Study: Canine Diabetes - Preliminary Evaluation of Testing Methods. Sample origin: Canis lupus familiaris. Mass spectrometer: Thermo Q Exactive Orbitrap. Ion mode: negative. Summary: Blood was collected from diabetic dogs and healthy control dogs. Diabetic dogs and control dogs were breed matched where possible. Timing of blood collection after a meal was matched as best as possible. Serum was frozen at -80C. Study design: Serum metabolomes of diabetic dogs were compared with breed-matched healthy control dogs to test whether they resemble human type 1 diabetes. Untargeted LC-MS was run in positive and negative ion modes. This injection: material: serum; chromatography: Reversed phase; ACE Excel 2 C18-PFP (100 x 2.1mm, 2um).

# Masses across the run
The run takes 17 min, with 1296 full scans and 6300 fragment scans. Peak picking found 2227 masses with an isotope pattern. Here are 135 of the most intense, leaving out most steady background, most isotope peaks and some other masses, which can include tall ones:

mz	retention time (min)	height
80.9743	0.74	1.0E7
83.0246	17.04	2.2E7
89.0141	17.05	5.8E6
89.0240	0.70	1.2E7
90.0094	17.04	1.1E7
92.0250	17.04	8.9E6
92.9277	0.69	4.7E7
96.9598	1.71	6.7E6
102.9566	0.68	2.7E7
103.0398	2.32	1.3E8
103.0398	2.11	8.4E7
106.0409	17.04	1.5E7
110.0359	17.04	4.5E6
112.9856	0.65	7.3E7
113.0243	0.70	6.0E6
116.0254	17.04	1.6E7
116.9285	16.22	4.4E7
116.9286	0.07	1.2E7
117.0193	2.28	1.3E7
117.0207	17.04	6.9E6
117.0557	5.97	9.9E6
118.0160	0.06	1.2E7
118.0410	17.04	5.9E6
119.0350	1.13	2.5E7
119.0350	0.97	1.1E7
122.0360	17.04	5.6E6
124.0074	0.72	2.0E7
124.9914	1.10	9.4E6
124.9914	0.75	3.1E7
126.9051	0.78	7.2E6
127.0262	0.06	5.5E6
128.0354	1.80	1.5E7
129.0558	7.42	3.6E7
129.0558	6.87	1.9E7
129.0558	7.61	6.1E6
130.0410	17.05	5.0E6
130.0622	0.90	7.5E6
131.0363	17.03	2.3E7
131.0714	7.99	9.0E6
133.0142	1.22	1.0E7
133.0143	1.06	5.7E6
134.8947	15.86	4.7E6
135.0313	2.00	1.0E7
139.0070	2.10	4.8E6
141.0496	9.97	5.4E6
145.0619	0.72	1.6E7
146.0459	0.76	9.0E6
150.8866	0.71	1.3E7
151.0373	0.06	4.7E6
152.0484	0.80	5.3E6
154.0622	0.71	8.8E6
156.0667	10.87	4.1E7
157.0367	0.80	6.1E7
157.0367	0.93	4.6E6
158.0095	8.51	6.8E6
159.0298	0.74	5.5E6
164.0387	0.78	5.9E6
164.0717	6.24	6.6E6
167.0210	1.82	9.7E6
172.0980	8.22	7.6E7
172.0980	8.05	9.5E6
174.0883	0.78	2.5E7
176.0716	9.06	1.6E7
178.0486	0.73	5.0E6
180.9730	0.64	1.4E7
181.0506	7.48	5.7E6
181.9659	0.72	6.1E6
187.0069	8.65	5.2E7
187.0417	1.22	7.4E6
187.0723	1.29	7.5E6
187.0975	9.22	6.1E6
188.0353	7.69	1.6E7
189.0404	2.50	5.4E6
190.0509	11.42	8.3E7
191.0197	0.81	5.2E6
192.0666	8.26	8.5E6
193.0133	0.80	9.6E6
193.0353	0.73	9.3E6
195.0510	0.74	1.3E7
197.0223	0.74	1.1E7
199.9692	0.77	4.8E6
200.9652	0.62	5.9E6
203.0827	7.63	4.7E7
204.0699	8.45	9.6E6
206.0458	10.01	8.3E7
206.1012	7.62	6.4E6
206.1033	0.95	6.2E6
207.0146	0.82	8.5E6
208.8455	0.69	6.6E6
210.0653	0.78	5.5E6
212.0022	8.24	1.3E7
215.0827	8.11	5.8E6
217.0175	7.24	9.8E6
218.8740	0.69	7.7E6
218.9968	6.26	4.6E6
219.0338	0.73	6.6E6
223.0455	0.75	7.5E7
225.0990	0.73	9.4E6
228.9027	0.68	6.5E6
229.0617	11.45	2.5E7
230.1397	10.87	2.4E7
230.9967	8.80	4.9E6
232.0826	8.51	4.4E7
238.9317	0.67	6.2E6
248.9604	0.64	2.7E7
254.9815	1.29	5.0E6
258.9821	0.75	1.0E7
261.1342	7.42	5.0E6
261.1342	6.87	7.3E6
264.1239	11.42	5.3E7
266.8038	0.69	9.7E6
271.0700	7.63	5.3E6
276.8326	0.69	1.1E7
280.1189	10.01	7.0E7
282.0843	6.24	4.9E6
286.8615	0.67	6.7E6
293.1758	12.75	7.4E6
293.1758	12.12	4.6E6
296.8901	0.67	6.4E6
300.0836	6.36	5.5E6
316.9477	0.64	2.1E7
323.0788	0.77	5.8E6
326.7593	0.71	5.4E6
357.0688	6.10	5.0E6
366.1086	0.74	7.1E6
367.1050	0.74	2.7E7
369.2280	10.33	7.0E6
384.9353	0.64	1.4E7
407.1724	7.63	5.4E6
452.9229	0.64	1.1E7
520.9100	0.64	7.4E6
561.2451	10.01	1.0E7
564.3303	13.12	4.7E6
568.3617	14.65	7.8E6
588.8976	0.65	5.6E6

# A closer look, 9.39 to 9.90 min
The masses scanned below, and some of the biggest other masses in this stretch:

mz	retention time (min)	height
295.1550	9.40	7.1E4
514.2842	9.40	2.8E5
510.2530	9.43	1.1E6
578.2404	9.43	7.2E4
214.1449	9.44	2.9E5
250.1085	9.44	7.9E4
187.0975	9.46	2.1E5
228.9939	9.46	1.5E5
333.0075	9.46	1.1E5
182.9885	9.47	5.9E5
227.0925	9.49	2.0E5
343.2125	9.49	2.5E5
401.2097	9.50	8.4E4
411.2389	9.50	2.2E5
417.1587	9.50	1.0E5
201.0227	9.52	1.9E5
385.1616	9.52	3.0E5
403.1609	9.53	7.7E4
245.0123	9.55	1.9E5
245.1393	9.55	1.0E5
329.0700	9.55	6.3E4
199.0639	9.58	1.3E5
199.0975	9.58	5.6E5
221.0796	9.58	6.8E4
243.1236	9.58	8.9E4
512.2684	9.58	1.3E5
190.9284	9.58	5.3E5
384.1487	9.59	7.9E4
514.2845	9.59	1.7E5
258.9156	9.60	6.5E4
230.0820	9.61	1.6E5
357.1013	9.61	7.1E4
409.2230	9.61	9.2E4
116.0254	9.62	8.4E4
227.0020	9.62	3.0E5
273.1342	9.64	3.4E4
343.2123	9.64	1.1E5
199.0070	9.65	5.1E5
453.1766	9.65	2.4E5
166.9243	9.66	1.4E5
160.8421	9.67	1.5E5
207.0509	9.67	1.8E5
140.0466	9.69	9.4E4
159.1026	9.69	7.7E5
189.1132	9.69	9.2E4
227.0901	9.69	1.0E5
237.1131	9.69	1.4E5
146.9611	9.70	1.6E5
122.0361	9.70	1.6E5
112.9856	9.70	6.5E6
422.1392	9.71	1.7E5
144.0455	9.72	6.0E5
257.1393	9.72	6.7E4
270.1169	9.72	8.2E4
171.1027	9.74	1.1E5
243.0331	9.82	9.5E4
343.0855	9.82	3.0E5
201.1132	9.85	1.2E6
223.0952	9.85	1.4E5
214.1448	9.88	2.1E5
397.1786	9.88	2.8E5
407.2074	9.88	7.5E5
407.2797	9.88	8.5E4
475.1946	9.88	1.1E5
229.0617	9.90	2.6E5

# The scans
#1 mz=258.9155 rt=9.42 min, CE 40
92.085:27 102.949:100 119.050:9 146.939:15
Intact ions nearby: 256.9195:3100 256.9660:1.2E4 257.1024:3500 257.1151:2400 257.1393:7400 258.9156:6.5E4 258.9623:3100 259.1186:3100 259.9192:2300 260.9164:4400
Reads as inorganic or metal-containing ion. This scan alone may not settle the call. Confidence 0.78.

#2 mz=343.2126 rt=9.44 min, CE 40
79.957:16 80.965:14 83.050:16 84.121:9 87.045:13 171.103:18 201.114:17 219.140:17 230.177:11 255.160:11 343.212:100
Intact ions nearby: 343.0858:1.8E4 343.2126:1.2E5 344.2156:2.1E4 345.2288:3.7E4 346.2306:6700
The ion is C18H31O6-. Confidence 1.00. Class: Fatty Acyls.
Peak assignments:
  83.050 C5H7O-
  87.045 C4H7O2-
  171.103 C9H15O3-
  201.114 C10H17O4-
  255.160 C14H23O4- (loss of C4H8O2)
  343.212 C18H31O6- (precursor)

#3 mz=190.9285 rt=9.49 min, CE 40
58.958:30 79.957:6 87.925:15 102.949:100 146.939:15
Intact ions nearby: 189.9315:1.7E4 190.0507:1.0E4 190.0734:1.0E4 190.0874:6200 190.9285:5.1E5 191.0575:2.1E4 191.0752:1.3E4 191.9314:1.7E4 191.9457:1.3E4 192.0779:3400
Reads as inorganic or metal-containing ion. Confidence 0.80.

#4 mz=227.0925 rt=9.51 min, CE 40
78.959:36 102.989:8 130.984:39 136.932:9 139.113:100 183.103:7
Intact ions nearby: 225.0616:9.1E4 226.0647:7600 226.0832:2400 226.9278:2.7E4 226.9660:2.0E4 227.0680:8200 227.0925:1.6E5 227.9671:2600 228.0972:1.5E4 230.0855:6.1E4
C11H15O5-; most likely C11H16O5 as [M-H]-. No structure assigned. Confidence 0.99.
Peak assignments:
  139.113 C9H15O- (loss of C2O4)
  183.103 C10H15O3- (loss of CO2)

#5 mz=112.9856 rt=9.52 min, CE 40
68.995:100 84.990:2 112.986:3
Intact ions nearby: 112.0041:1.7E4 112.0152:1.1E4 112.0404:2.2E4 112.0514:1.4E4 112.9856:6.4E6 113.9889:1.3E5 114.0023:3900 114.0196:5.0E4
The ion is C2F3O2-. Confidence 0.97. Class: Carboxylic acids and derivatives. May be an in-source fragment.
Peak assignments:
  68.995 CF3- (loss of CO2)
  112.986 C2F3O2- (precursor)

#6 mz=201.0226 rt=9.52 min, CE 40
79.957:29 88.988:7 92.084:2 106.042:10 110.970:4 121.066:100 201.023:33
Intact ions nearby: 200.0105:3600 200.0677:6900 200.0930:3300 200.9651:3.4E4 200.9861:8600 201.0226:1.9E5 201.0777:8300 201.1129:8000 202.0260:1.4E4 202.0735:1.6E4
C8H9O4S-; most likely C8H10O4S as [M-H]-. No structure assigned. This scan alone may not settle the call. Confidence 0.92.
Peak assignments:
  88.988 C2HO4-
  106.042 C7H6O-•
  121.066 C8H9O- (loss of SO3)
  201.023 C8H9O4S- (precursor)
Ranked candidates for C8H10O4S [M-H]-:
  4-ethylphenyl hydrogen sulfate, CCc1ccc(OS(=O)(=O)O)cc1 (0.15)
  3-ethylphenyl sulfate, CCc1cccc(OS(=O)(=O)O)c1 (0.07)
  (3,4-dimethylphenyl) hydrogen sulfate, Cc1ccc(OS(=O)(=O)O)cc1C (in silico) (0.04)
  something else (0.74)

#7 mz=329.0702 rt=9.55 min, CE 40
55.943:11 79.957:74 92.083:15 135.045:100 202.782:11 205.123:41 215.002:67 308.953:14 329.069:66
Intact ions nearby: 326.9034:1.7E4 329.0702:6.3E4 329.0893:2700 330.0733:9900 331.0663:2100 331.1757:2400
Formula only (level 4): C14H18O7S, [M-H]-.
Peak assignments:
  135.045 C8H7O2-
  205.123 C13H17O2-
  215.002 C8H7O5S-
  329.069 C14H17O7S- (precursor)

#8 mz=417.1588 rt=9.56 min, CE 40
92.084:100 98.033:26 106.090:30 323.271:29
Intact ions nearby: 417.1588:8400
The ion is C19H29O8S-. This scan alone may not settle the call. Some main peaks are unassigned, so the spectrum may be mixed.

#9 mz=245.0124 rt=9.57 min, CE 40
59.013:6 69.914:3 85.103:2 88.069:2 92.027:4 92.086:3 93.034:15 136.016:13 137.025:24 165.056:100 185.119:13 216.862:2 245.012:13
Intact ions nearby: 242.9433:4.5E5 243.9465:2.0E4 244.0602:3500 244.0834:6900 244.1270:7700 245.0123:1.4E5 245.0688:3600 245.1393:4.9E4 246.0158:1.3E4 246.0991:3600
The ion is C9H9O6S-. Confidence 1.00. Class: Benzene and substituted derivatives.
Peak assignments:
  59.013 C2H3O2-
  93.034 C6H5O-
  136.016 C7H4O3-•
  137.025 C7H5O3-
  165.056 C9H9O3- (loss of SO3)
  245.012 C9H9O6S- (precursor)

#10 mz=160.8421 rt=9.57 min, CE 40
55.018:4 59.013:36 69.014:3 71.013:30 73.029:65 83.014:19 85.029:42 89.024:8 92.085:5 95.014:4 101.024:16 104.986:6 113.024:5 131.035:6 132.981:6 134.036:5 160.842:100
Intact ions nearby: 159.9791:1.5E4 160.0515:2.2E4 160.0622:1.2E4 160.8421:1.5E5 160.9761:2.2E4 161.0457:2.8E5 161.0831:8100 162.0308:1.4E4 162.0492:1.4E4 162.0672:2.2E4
Formula: undetermined. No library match. The spectrum may be mixed.

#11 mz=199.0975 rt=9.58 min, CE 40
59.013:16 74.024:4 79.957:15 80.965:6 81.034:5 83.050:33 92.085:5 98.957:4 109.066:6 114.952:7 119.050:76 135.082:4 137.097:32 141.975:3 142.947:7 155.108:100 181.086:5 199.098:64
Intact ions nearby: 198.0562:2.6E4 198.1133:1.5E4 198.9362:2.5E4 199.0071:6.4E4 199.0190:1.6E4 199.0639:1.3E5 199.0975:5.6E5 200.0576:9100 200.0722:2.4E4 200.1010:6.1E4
C10H15O4-; most likely C10H16O4 as [M-H]-. No structure assigned. Confidence 0.96.
Peak assignments:
  59.013 C2H3O2-
  81.034 C5H5O-
  83.050 C5H7O-
  109.066 C7H9O- (loss of C3H6O3)
  119.050 C8H7O-
  135.082 C9H11O- (loss of CH2O2 + H2O)
  137.097 C9H13O- (loss of CH2O3)
  155.108 C9H15O2- (loss of CO2)
  199.098 C10H15O4- (precursor)

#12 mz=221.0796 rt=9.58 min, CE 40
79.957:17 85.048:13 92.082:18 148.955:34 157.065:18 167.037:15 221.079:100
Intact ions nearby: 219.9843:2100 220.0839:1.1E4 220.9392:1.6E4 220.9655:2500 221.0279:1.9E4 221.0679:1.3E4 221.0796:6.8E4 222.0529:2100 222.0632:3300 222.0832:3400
Comes out with scan 11, and together they fit one molecule, C10H16O4, as [M-H]- there and [M+Na-2H]- here. The ion is then C10H14NaO4-.

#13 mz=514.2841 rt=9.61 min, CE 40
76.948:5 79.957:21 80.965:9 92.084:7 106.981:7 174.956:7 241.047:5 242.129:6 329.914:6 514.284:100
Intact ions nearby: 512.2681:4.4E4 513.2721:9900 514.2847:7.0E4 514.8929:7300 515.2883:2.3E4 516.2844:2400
C26H44NO7S-; most likely C26H45NO7S as [M-H]-. No structure assigned. Confidence 0.95.
Peak assignments:
  80.965 HO3S-
  106.981 C2H3O3S-
  514.284 C26H44NO7S- (precursor)
Ranked candidates for C26H45NO7S [M-H]-:
  taurohyocholic acid, CC(CCC(=O)NCCS(=O)(=O)O)C1CCC2C3C(O)C(O)C4CC(O)CCC4(C)C3CCC12C (0.13)
  CC(CCC(=O)NCCS(=O)(=O)O)C1CCC2C3(O)CCC4CC(O)CCC4(C)C3CC(O)C12C (0.07)
  something else (0.80)

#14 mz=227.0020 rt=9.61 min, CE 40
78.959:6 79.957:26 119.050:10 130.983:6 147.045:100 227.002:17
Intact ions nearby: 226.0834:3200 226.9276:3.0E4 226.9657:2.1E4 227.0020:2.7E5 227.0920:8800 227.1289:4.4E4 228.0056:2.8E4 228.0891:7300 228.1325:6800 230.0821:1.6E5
C9H7O5S-; most likely C9H8O5S as [M-H]-. No structure assigned. Confidence 0.99.
Peak assignments:
  119.050 C8H7O-
  147.045 C9H7O2- (loss of SO3)
  227.002 C9H7O5S- (precursor)
Ranked candidates for C9H8O5S [M-H]-:
  {4-[(1E)-3-oxoprop-1-en-1-yl]phenyl}oxidanesulfonic acid, O=CC=Cc1ccc(OS(=O)(=O)O)cc1 (0.10)
  something else (0.90)

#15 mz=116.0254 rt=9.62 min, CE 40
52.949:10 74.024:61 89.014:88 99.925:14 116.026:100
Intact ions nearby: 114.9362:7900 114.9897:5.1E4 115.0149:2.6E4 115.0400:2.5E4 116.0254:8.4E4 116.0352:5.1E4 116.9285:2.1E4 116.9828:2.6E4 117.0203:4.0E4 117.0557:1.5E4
C6H2N3-; most likely C6H3N3 as [M-H]-. No structure assigned. Confidence 0.98.
Ranked candidates for C6H3N3 [M-H]-:
  prop-1-ene-1,1,3-tricarbonitrile, N#CCC=C(C#N)C#N (0.10)
  1H-pyrrole-3,4-dicarbonitrile, N#Cc1c[nH]cc1C#N (0.04)
  1H-pyrrole-2,3-dicarbonitrile, N#Cc1cc[nH]c1C#N (0.03)
  something else (0.83)

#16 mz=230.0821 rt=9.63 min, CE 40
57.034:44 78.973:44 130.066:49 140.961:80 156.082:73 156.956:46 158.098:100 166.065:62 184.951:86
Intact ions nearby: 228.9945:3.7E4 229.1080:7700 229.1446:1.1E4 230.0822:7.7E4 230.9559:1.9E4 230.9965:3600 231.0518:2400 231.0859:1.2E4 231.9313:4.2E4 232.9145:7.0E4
Ion formula probably C13H12NO3-. Confidence 0.73.
Peak assignments:
  57.034 C3H5O-
  130.066 C9H8N-
  156.082 C11H10N- (loss of C2H2O3)
  158.098 C11H12N- (loss of C2O3)
  166.065 C12H8N- (loss of CH2O2 + H2O)
Ranked candidates for C13H13NO3 [M-H]-:
  (4,6-Dimethyl-2-oxo-2H-quinolin-1-yl)-acetic acid, Cc1ccc2c(c1)c(C)cc(=O)n2CC(=O)O (0.08)
  3-(1-formyl-2H-quinolin-4-yl)propanoic acid, O=CN1CC=C(CCC(=O)O)c2ccccc21 (0.05)
  CC1(C(=O)O)c2[nH]c3ccccc3c2CC1O (in silico) (0.04)
  something else (0.83)

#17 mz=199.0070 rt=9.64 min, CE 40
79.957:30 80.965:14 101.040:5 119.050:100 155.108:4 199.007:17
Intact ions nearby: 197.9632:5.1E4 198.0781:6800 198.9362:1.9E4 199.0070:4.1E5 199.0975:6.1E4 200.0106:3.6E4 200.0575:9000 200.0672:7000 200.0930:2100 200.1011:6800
C8H7O4S-; most likely C8H8O4S as [M-H]-. No structure assigned. Confidence 0.98. Class: Organic sulfuric acids and derivatives.
Peak assignments:
  80.965 HO3S-
  101.040 C8H5- (loss of H2O4S)
  119.050 C8H7O- (loss of SO3)
  199.007 C8H7O4S- (precursor)
Ranked candidates for C8H8O4S [M-H]-:
  (3-ethenylphenyl)oxidanesulfonic acid, C=Cc1cccc(OS(=O)(=O)O)c1 (0.19)
  4-vinylphenol sulfate, C=Cc1ccc(OS(=O)(=O)O)cc1 (0.10)
  2-phenylethenyl hydrogen sulfate, O=S(=O)(O)OC=Cc1ccccc1 (0.04)
  something else (0.67)

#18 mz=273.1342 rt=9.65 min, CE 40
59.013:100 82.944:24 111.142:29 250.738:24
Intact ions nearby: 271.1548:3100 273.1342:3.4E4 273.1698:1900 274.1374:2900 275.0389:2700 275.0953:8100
The ion is C13H21O6-. Confidence 0.91.
Peak assignments:
  59.013 C2H3O2-

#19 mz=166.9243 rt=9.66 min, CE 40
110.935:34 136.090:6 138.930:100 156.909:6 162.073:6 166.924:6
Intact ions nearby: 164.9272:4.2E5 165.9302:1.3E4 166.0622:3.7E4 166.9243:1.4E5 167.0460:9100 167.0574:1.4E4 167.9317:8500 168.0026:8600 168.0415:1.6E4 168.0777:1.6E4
Reads as inorganic or metal-containing ion. Confidence 0.65.

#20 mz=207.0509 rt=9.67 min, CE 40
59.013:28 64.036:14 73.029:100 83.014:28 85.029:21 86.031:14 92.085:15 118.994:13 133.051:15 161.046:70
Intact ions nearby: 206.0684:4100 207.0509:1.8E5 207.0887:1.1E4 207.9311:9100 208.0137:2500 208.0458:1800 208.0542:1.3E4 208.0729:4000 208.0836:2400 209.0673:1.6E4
The ion is C7H11O7-. Confidence 1.00.
Peak assignments:
  59.013 C2H3O2-
  73.029 C3H5O2-
  83.014 C4H3O2-
  85.029 C4H5O2-
  133.051 C5H9O4- (loss of C2H2O3)
  161.046 C6H9O5- (loss of CH2O2)

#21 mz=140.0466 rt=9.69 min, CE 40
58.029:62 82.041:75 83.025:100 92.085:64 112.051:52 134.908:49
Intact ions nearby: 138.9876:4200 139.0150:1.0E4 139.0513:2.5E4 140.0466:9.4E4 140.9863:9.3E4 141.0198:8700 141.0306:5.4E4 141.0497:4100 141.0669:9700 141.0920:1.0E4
The ion is C5H6N3O2-. Confidence 0.95.
Peak assignments:
  58.029 C2H4NO- (loss of C3H2N2O)
  82.041 C3H4N3- (loss of C2H2O2)
  83.025 C3H3N2O- (loss of C2H3NO)
  112.051 C4H6N3O- (loss of CO)

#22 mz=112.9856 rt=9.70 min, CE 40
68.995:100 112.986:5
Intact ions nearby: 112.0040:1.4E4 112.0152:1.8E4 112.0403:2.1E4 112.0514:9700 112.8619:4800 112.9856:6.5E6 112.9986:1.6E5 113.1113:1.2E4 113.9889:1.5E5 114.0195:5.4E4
The ion is C2F3O2-. Confidence 0.97. Class: Carboxylic acids and derivatives. May be an in-source fragment.
Peak assignments:
  68.995 CF3- (loss of CO2)
  112.986 C2F3O2- (precursor)

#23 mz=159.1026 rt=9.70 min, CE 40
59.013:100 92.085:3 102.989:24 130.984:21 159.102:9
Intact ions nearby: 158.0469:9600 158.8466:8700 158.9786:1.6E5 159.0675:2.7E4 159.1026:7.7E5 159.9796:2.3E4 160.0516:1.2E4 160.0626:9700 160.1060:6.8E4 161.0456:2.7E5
The ion is C8H15O3-. Confidence 0.98.
Peak assignments:
  59.013 C2H3O2-
  159.102 C8H15O3- (precursor)

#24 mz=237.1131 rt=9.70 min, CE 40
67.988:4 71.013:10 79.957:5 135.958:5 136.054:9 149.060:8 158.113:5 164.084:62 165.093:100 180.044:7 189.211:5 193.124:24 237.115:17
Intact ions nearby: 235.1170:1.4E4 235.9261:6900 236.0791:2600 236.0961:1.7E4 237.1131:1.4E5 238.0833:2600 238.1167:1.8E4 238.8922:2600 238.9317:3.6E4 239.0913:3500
C13H17O4-; most likely C13H18O4 as [M-H]-. No structure assigned. Confidence 0.99. Class: Benzene and substituted derivatives.
Peak assignments:
  71.013 C3H3O2-
  149.060 C9H9O2- (loss of C4H8O2)
  164.084 C10H12O2-•
  165.093 C10H13O2- (loss of C3H4O2)
  193.124 C12H17O2- (loss of CO2)
  237.115 C13H17O4- (precursor)
Ranked candidates for C13H18O4 [M-H]-:
  2-(3-tert-butyl-4-hydroxyphenoxy)propanoic acid, CC(Oc1ccc(O)c(C(C)(C)C)c1)C(=O)O (0.39)
  something else (0.61)

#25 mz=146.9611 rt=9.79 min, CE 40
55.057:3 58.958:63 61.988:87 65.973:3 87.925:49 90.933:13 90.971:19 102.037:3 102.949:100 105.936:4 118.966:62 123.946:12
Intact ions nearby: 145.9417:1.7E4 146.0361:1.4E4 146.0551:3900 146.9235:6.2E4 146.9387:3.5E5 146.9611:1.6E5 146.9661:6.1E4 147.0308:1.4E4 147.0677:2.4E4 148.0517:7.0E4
Reads as inorganic or metal-containing ion. Confidence 0.80. The spectrum may be mixed.

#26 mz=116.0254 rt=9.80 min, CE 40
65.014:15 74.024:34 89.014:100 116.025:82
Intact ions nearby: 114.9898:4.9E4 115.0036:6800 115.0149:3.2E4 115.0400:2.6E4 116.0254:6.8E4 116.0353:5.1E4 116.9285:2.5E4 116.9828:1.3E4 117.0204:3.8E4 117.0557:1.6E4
C6H2N3-; most likely C6H3N3 as [M-H]-. No structure assigned. Confidence 0.99.
Ranked candidates for C6H3N3 [M-H]-:
  prop-1-ene-1,1,3-tricarbonitrile, N#CCC=C(C#N)C#N (0.11)
  1H-pyrrole-3,4-dicarbonitrile, N#Cc1c[nH]cc1C#N (0.04)
  1H-pyrrole-2,3-dicarbonitrile, N#Cc1cc[nH]c1C#N (0.03)
  something else (0.82)

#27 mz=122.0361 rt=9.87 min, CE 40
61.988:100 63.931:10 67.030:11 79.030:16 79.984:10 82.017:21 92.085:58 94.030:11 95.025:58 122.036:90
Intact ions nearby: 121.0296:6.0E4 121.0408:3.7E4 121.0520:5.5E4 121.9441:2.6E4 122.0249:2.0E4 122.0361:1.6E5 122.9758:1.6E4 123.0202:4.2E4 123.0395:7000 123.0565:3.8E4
Ion formula probably C5H4N3O-.

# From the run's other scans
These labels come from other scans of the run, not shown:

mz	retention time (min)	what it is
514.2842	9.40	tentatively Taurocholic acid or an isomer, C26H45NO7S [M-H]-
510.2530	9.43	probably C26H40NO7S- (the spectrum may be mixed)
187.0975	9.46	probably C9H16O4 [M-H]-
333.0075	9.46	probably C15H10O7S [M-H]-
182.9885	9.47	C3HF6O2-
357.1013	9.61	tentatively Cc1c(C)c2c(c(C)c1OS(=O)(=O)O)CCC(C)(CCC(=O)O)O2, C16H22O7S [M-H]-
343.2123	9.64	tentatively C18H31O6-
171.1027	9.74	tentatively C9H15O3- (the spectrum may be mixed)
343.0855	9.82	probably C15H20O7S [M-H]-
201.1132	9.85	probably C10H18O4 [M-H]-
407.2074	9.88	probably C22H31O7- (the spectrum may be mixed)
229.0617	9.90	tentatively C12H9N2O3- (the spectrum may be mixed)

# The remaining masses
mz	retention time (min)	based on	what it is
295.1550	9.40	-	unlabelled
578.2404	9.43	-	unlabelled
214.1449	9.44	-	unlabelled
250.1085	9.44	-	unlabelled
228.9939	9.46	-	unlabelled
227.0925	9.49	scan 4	probably C11H16O5 [M-H]-
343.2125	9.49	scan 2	C18H31O6-
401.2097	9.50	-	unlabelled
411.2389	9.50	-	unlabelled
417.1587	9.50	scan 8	probably C19H29O8S- (the spectrum may be mixed)
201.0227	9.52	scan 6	probably C8H10O4S [M-H]-
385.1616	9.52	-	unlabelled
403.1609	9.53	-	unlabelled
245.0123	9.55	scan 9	C9H9O6S-
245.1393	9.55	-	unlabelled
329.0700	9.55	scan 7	probably C14H18O7S [M-H]-
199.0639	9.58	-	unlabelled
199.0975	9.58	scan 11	probably C10H16O4 [M-H]-
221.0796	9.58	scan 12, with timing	probably [M+Na-2H]- of the molecule that gives 199.0975 (C10H16O4)
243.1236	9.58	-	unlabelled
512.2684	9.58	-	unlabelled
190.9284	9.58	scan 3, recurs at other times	probably an inorganic or metal-containing ion (perhaps background, or a peak's tail)
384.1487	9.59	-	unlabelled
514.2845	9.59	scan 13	probably C26H45NO7S [M-H]-
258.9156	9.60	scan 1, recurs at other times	probably an inorganic or metal-containing ion (perhaps background, or a peak's tail)
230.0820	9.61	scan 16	tentatively C13H12NO3-
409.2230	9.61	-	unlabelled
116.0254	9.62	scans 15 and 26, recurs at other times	probably C6H3N3 [M-H]- (perhaps background, or a peak's tail)
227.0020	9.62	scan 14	probably C9H8O5S [M-H]-
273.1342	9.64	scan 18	C13H21O6-
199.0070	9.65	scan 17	probably C8H8O4S [M-H]-
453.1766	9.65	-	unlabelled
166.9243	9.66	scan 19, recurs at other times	probably an inorganic or metal-containing ion (perhaps background, or a peak's tail)
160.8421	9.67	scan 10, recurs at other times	unlabelled (perhaps background, or a peak's tail)
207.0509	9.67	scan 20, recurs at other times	C7H11O7- (perhaps background, or a peak's tail)
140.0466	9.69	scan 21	C5H6N3O2-
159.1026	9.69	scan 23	C8H15O3-
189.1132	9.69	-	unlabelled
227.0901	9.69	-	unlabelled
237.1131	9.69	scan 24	probably C13H18O4 [M-H]-
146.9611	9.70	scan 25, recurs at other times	probably an inorganic or metal-containing ion (perhaps background, or a peak's tail)
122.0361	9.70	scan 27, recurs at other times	tentatively C5H4N3O- (perhaps background, or a peak's tail)
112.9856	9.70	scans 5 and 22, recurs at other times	C2F3O2- (perhaps background, or a peak's tail)
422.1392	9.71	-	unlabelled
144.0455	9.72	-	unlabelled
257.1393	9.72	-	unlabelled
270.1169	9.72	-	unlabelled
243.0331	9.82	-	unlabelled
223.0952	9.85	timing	probably [M+Na-2H]- of the molecule that gives 201.1132 (C10H18O4)
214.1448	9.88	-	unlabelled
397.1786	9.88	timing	probably [M+Cl]- of the molecule that gives 407.2074 (C21H30O5)
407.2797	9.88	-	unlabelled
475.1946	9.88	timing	probably [M+HCOO+HCOONa]- of the molecule that gives 407.2074 (C21H30O5)

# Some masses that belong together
- At 9.58 min, 2 masses probably come from one molecule, C10H16O4: 199.0975 [M-H]- and 221.0796 [M+Na-2H]-.
- At 9.85 min, 2 masses probably come from one molecule, C10H18O4: 201.1132 [M-H]- and 223.0952 [M+Na-2H]-.
- At 9.88 min, 3 masses probably come from one molecule, C21H30O5: 407.2074 [M+HCOO]-, 397.1786 [M+Cl]- and 475.1946 [M+HCOO+HCOONa]-.